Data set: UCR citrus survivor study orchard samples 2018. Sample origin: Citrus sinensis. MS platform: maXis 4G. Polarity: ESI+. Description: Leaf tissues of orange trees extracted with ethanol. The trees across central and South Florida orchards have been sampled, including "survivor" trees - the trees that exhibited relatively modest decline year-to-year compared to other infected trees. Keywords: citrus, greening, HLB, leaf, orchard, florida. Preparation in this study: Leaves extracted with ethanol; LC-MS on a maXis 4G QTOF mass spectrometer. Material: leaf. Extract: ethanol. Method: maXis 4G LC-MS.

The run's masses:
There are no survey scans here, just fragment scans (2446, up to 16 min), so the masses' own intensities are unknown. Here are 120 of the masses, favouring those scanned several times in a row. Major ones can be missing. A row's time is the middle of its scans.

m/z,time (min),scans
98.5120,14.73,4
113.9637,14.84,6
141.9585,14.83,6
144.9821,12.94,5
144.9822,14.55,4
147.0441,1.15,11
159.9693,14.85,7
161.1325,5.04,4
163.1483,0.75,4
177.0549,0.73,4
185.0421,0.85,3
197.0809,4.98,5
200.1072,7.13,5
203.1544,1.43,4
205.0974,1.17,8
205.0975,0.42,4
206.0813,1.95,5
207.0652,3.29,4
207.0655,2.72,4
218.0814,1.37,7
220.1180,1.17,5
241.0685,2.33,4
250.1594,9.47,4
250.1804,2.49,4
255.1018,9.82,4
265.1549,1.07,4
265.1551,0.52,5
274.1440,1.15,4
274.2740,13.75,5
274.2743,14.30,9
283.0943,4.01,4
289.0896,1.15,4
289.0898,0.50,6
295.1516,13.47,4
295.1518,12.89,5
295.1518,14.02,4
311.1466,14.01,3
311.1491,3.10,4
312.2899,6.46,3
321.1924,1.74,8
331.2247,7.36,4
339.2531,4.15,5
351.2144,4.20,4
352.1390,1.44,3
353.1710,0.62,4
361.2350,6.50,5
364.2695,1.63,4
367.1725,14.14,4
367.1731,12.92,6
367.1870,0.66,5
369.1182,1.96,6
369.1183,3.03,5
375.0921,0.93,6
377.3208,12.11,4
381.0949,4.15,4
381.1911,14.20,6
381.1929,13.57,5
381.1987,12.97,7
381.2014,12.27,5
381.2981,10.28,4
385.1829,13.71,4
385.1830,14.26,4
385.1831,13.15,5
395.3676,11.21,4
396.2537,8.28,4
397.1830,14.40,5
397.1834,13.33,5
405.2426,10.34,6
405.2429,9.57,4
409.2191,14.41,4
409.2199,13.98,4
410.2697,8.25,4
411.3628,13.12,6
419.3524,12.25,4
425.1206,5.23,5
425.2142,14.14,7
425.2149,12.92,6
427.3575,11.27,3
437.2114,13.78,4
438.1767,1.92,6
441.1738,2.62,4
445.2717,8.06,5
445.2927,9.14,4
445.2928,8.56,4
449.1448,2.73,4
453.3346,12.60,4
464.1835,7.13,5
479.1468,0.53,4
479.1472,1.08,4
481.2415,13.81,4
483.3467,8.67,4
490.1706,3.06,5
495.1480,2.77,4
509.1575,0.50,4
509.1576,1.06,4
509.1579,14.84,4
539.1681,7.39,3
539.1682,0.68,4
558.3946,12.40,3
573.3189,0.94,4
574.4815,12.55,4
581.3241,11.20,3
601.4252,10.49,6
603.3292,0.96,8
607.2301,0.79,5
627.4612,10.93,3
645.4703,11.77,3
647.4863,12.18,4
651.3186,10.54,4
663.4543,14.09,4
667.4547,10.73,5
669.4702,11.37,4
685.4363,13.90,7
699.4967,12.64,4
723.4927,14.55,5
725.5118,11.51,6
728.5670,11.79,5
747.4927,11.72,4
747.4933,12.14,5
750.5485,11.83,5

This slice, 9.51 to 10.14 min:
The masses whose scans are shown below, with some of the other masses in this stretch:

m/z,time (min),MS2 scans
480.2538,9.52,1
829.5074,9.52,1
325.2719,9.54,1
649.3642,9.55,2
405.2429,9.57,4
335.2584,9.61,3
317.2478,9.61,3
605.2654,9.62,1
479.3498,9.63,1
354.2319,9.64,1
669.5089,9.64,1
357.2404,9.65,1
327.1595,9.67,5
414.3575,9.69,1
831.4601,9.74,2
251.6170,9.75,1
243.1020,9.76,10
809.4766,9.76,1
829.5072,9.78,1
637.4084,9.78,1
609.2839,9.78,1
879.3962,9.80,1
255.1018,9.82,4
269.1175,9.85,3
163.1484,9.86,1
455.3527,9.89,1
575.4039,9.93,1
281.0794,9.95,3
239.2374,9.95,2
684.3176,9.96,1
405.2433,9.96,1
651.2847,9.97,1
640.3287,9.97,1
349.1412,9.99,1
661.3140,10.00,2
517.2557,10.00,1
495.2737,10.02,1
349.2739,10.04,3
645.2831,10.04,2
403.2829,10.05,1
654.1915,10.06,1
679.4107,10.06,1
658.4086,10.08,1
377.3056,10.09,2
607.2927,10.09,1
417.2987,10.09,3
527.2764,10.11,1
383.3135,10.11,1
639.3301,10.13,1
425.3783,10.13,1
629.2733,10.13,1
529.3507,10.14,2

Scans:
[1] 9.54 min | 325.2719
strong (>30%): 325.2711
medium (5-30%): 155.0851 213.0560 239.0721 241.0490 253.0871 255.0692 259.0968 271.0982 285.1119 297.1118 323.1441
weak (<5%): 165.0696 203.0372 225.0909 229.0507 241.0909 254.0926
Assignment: Ion formula C18H38NaO3+; adduct and structure open. This ion alone may not settle the call.

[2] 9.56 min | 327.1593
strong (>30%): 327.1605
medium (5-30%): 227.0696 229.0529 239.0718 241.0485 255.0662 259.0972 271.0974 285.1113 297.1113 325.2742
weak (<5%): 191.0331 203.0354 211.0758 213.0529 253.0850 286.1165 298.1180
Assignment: Ion formula C20H23O4+; adduct and structure open. A better scan would help confirm this.

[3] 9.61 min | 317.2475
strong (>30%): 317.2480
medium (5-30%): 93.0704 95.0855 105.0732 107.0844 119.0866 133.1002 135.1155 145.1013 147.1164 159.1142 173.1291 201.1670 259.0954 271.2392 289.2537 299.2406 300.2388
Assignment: Ion formula C21H33O2+; adduct and structure open.

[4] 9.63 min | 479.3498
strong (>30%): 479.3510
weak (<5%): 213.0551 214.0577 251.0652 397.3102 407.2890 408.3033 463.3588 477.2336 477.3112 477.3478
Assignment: Ion formula probably C30H48NaO3+. A better scan would help confirm this.

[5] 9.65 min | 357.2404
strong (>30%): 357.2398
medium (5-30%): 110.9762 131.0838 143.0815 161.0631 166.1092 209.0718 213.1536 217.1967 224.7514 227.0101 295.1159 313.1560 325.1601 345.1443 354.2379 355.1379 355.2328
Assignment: Ion formula C21H34NaO3+; adduct and structure open. This ion alone may not settle the call.

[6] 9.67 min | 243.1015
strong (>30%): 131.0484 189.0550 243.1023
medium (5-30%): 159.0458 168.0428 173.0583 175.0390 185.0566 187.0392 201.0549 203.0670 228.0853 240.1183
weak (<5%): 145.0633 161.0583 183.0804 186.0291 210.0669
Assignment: C15H15O3+; most likely C15H14O3 as [M+H]+. No structure assigned. A better scan would help confirm this. (p = 0.71).
Fragment ions: 243.1023 = C15H15O3+ precursor; 201.0549 = C12H9O3+ (C3H6 lost); 189.0550 = C11H9O3+ (C4H6 lost); 187.0392 = C11H7O3+ (C4H8 lost); 183.0804 = C13H11O+ (C2H4O2 lost); 175.0390 = C10H7O3+ (C5H8 lost); 131.0484 = C9H7O+ (C6H8O2 lost)
Ranked candidates for C15H16O4 [M+H-H2O]+: Auraptenol, C=C(C)C(O)Cc1c(OC)ccc2ccc(=O)oc12 (18%); Isomeranzin, COc1ccc2ccc(=O)oc2c1CC(=O)C(C)C (3%); none of these (79%)

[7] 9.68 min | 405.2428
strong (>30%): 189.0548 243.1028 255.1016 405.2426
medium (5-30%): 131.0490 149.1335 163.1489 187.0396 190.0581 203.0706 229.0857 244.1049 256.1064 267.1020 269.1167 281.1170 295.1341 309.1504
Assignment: No annotation.

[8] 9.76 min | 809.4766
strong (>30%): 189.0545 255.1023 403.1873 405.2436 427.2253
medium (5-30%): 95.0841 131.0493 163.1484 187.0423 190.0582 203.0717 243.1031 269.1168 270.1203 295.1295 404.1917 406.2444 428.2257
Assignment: Possibly a dimer of the ion at 405.2436. Fragments with one fitting formula: 163.1484 C12H19+.

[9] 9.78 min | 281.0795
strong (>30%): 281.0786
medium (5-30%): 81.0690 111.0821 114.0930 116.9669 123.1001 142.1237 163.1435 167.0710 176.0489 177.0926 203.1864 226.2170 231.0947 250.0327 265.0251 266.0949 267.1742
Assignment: Ion formula probably C15H14NaO4+. A better scan would help confirm this. Some main peaks are unassigned, so the spectrum may be mixed.

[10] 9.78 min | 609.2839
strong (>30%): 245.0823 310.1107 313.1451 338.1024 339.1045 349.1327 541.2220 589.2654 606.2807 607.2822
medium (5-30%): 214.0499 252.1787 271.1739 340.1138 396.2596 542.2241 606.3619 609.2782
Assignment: Neutral losses: C5H8 to 541.2220.

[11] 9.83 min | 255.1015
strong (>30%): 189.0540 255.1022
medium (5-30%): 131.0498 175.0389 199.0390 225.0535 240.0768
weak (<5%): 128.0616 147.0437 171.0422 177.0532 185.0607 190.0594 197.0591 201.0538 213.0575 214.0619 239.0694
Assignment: Ion formula C16H15O3+; adduct and structure open. (p = 1.00). Class: Coumarins and derivatives.
Fragment ions: 255.1022 = C16H15O3+ precursor; 201.0538 = C12H9O3+ (C4H6 lost); 199.0390 = C12H7O3+ (C4H8 lost); 197.0591 = C13H9O2+ (C3H6O lost); 189.0540 = C11H9O3+ (C5H6 lost); 185.0607 = C12H9O2+ (C4H6O lost); 175.0389 = C10H7O3+ (C6H8 lost); 147.0437 = C9H7O2+ (C7H8O lost); 131.0498 = C9H7O+ (C7H8O2 lost)

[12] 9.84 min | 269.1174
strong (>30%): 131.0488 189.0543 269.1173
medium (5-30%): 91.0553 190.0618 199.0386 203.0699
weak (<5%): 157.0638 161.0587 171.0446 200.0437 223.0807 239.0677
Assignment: Ion formula C17H17O3+; adduct and structure open. (p = 0.98). Class: Coumarins and derivatives.
Fragment ions: 203.0699 = C12H11O3+ (C5H6 lost); 199.0386 = C12H7O3+ (C5H10 lost); 189.0543 = C11H9O3+ (C6H8 lost); 171.0446 = C11H7O2+ (C6H10O lost); 131.0488 = C9H7O+ (C8H10O2 lost)

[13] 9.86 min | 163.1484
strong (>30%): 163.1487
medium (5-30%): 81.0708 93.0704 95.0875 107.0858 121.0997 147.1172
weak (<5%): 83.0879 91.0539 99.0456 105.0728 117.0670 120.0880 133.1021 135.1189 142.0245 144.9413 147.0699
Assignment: Ion formula probably C12H19+. A better scan would help confirm this. (p = 0.90).
Fragment ions: 163.1487 = C12H19+ precursor; 147.1172 = C11H15+ (CH4 lost); 133.1021 = C10H13+ (C2H6 lost); 107.0858 = C8H11+ (C4H8 lost); 93.0704 = C7H9+ (C5H10 lost); 91.0539 = C7H7+ (C5H12 lost); 81.0708 = C6H9+ (C6H10 lost)

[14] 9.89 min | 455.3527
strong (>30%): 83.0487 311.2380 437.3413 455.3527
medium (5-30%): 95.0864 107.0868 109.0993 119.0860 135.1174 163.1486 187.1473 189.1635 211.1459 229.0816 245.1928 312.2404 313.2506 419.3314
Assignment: Ion formula C30H47O3+; adduct and structure open. (p = 1.00).
Fragment ions: 455.3527 = C30H47O3+ precursor; 437.3413 = C30H45O2+ (H2O lost); 419.3314 = C30H43O+ (2 H2O lost); 311.2380 = C22H31O+ (C8H16O2 lost); 189.1635 = C14H21+; 187.1473 = C14H19+; 163.1486 = C12H19+; 135.1174 = C10H15+; 119.0860 = C9H11+; 95.0864 = C7H11+; 83.0487 = C5H7O+
Ranked candidates for C30H46O3 [M+H]+: Elemonic acid, CC(C)=CCCC(C(=O)O)C1CCC2(C)C3=C(CCC12C)C1(C)CCC(=O)C(C)(C)C1CC3 (14%); Ganoderic Acid Y, CC(=CCCC(C)C1CCC2(C)C3=CCC4C(C)(CCC(O)C4(C)C)C3=CCC12C)C(=O)O (4%); none of these (82%)

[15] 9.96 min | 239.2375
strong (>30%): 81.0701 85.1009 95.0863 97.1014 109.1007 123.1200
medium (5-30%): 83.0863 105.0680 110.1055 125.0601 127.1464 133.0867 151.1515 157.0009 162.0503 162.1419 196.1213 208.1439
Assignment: C16H31O+; most likely C16H32O2 as [M+H-H2O]+. No structure assigned. (p = 0.85). Class: Fatty Acyls. A better scan would help confirm this.
Fragment ions: 109.1007 = C8H13+ (C8H18O lost); 97.1014 = C7H13+ (C9H18O lost); 95.0863 = C7H11+ (C9H20O lost); 85.1009 = C6H13+ (C10H18O lost); 83.0863 = C6H11+ (C10H20O lost); 81.0701 = C6H9+ (C10H22O lost)
Ranked candidates for C16H32O2 [M+H-H2O]+: Palmitic acid, CCCCCCCCCCCCCCCC(=O)O (42%); 2,3-dimethyltetradecanoic acid, CCCCCCCCCCCC(C)C(C)C(=O)O (3%); none of these (55%)

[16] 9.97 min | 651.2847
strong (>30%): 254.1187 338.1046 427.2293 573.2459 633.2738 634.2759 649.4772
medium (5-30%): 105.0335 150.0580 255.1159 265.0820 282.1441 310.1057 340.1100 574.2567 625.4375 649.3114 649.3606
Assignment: Ion formula probably C37H39N4O7+. A better scan would help confirm this. (p = 0.63).
Fragment ions: 574.2567 = C32H36N3O7+ (C5H3N lost); 573.2459 = C32H35N3O7+•; 427.2293 = C32H29N+•; 340.1100 = C23H16O3+•; 338.1046 = C22H14N2O2+•; 282.1441 = C13H20N3O4+; 265.0820 = C12H13N2O5+; 254.1187 = C16H16NO2+; 105.0335 = C7H5O+

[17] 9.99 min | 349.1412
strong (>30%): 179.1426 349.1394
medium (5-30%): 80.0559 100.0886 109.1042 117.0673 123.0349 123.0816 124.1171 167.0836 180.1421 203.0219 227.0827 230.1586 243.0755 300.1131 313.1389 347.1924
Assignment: Ion formula probably C20H22NaO4+. (p = 0.59).
Fragment ions: 349.1394 = C20H22NaO4+ precursor; 179.1426 = C12H19O+ (C8H3NaO3 lost)

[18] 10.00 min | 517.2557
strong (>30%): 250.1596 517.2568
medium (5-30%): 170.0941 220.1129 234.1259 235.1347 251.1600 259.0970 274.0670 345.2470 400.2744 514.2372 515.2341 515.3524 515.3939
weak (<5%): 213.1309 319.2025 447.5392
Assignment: Ion formula probably C30H38NaO6+. This ion alone may not settle the call.

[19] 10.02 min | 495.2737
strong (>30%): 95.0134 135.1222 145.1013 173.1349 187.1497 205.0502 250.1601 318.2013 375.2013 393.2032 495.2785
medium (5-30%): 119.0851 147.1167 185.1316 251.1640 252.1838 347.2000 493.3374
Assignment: Fragments with one fitting formula: 147.1167 C11H15+, 145.1013 C11H13+, 119.0851 C9H11+, 95.0134 C5H3O2+.

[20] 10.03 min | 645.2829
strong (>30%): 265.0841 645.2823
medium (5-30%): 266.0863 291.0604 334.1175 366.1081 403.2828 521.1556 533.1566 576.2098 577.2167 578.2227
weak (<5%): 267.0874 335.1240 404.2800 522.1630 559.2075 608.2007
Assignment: Ion formula probably C39H42NaO7+. (p = 0.69).
Fragment ions: 645.2823 = C39H42NaO7+ precursor; 533.1566 = C31H26NaO7+ (C8H16 lost); 521.1556 = C30H26NaO7+ (C9H16 lost); 366.1081 = C19H19NaO6+•; 334.1175 = C19H19NaO4+•; 265.0841 = C15H14NaO3+

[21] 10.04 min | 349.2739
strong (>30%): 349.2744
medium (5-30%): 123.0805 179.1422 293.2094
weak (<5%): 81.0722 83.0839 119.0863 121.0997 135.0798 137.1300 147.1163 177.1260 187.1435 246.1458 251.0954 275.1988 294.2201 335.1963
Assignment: Ion formula C22H37O3+; adduct and structure open. (p = 0.94).
Fragment ions: 349.2744 = C22H37O3+ precursor; 179.1422 = C12H19O+ (C10H18O2 lost); 147.1163 = C11H15+; 135.0798 = C9H11O+; 123.0805 = C8H11O+; 119.0863 = C9H11+
Ranked candidates for C22H36O3 [M+H]+: CCCC=Cc1oc(CCCCCCCCCCC(=O)O)c(C)c1C (18%); 12,15-Epoxy-13,14-dimethyleicosa-10,12,14-trienoic acid, CCCCCc1oc(C=CCCCCCCCCC(=O)O)c(C)c1C (6%); CC(=O)CCC1C(=O)CCC2CC3(C)C(CCC3OC(C)(C)C)CC21 (5%); C=CCC1(C(C)C)CCC(C)(C(O)CC(=O)C(C)=CCCC(=C)C)O1 (5%); none of these (66%)

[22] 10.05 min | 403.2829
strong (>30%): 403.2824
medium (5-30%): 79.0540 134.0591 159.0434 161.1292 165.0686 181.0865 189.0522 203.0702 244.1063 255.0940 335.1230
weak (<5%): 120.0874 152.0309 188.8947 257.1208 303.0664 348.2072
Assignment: Ion formula probably C23H40NaO4+. This ion alone may not settle the call.

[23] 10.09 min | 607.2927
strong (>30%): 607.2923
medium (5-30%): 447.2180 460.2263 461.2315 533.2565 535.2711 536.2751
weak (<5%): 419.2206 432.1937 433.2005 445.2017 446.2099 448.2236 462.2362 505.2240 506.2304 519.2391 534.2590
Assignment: C36H39N4O5+; most likely C36H38N4O5 as [M+H]+. No structure assigned. (p = 0.81). Class: Tetrapyrroles and derivatives.
Fragment ions: 607.2923 = C36H39N4O5+ precursor; 535.2711 = C33H35N4O3+ (C3H4O2 lost); 519.2391 = C32H31N4O3+ (C4H8O2 lost); 506.2304 = C31H30N4O3+•; 505.2240 = C31H29N4O3+ (C5H10O2 lost); 461.2315 = C29H33O5+ (C7H6N4 lost); 433.2005 = C27H29O5+ (C9H10N4 lost)

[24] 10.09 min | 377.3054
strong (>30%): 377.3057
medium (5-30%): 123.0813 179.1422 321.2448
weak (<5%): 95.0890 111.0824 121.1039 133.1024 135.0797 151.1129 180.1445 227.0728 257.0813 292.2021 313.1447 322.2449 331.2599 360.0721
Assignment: Ion formula probably C24H41O3+.

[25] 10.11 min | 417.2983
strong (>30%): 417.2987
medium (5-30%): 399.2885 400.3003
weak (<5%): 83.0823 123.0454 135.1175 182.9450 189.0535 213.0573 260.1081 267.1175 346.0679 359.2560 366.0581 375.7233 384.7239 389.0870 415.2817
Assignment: Ion formula probably C24H42NaO4+. A better scan would help confirm this.

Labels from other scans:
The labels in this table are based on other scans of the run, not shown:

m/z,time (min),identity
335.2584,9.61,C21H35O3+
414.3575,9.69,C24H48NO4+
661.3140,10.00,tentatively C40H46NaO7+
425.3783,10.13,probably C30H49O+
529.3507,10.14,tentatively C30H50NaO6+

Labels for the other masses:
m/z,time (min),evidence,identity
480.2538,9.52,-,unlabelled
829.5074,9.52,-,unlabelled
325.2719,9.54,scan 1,probably C18H38NaO3+
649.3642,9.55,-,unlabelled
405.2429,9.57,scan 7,unlabelled
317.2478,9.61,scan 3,probably C21H33O2+
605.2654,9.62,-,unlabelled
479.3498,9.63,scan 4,tentatively C30H48NaO3+
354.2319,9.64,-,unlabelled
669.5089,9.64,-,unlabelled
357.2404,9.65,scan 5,probably C21H34NaO3+
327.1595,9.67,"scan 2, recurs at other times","probably C20H23O4+ (perhaps background, or a peak's tail)"
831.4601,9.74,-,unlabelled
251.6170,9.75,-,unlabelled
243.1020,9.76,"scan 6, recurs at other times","probably C15H14O3 [M+H]+ (perhaps background, or a peak's tail)"
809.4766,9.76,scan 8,unlabelled
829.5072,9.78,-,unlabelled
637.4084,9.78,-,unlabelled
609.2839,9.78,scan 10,unlabelled
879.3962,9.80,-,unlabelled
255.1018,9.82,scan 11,C16H15O3+
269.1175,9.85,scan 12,C17H17O3+
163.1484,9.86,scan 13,tentatively C12H19+
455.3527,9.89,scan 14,C30H47O3+
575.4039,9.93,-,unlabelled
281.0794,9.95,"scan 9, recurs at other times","tentatively C15H14NaO4+ (the spectrum may be mixed) (perhaps background, or a peak's tail)"
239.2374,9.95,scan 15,probably C16H32O2 [M+H-H2O]+
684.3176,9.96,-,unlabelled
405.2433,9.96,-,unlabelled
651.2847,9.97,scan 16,tentatively C37H39N4O7+
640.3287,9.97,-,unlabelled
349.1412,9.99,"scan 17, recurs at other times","tentatively C20H22NaO4+ (perhaps background, or a peak's tail)"
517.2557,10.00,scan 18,tentatively C30H38NaO6+
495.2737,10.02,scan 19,unlabelled
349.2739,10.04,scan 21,C22H37O3+
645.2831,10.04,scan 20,tentatively C39H42NaO7+
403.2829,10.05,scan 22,tentatively C23H40NaO4+
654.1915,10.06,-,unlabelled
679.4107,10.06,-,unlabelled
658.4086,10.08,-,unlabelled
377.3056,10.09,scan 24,tentatively C24H41O3+
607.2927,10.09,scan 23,probably C36H38N4O5 [M+H]+
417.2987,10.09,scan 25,tentatively C24H42NaO4+
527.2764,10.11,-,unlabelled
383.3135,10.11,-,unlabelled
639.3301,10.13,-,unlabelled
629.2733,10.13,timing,probably [M+Na]+ of the molecule that gives 607.2927 (C36H38N4O5)

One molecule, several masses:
- At 10.09 min, 2 masses probably come from one molecule, C36H38N4O5: 607.2927 [M+H]+ and 629.2733 [M+Na]+.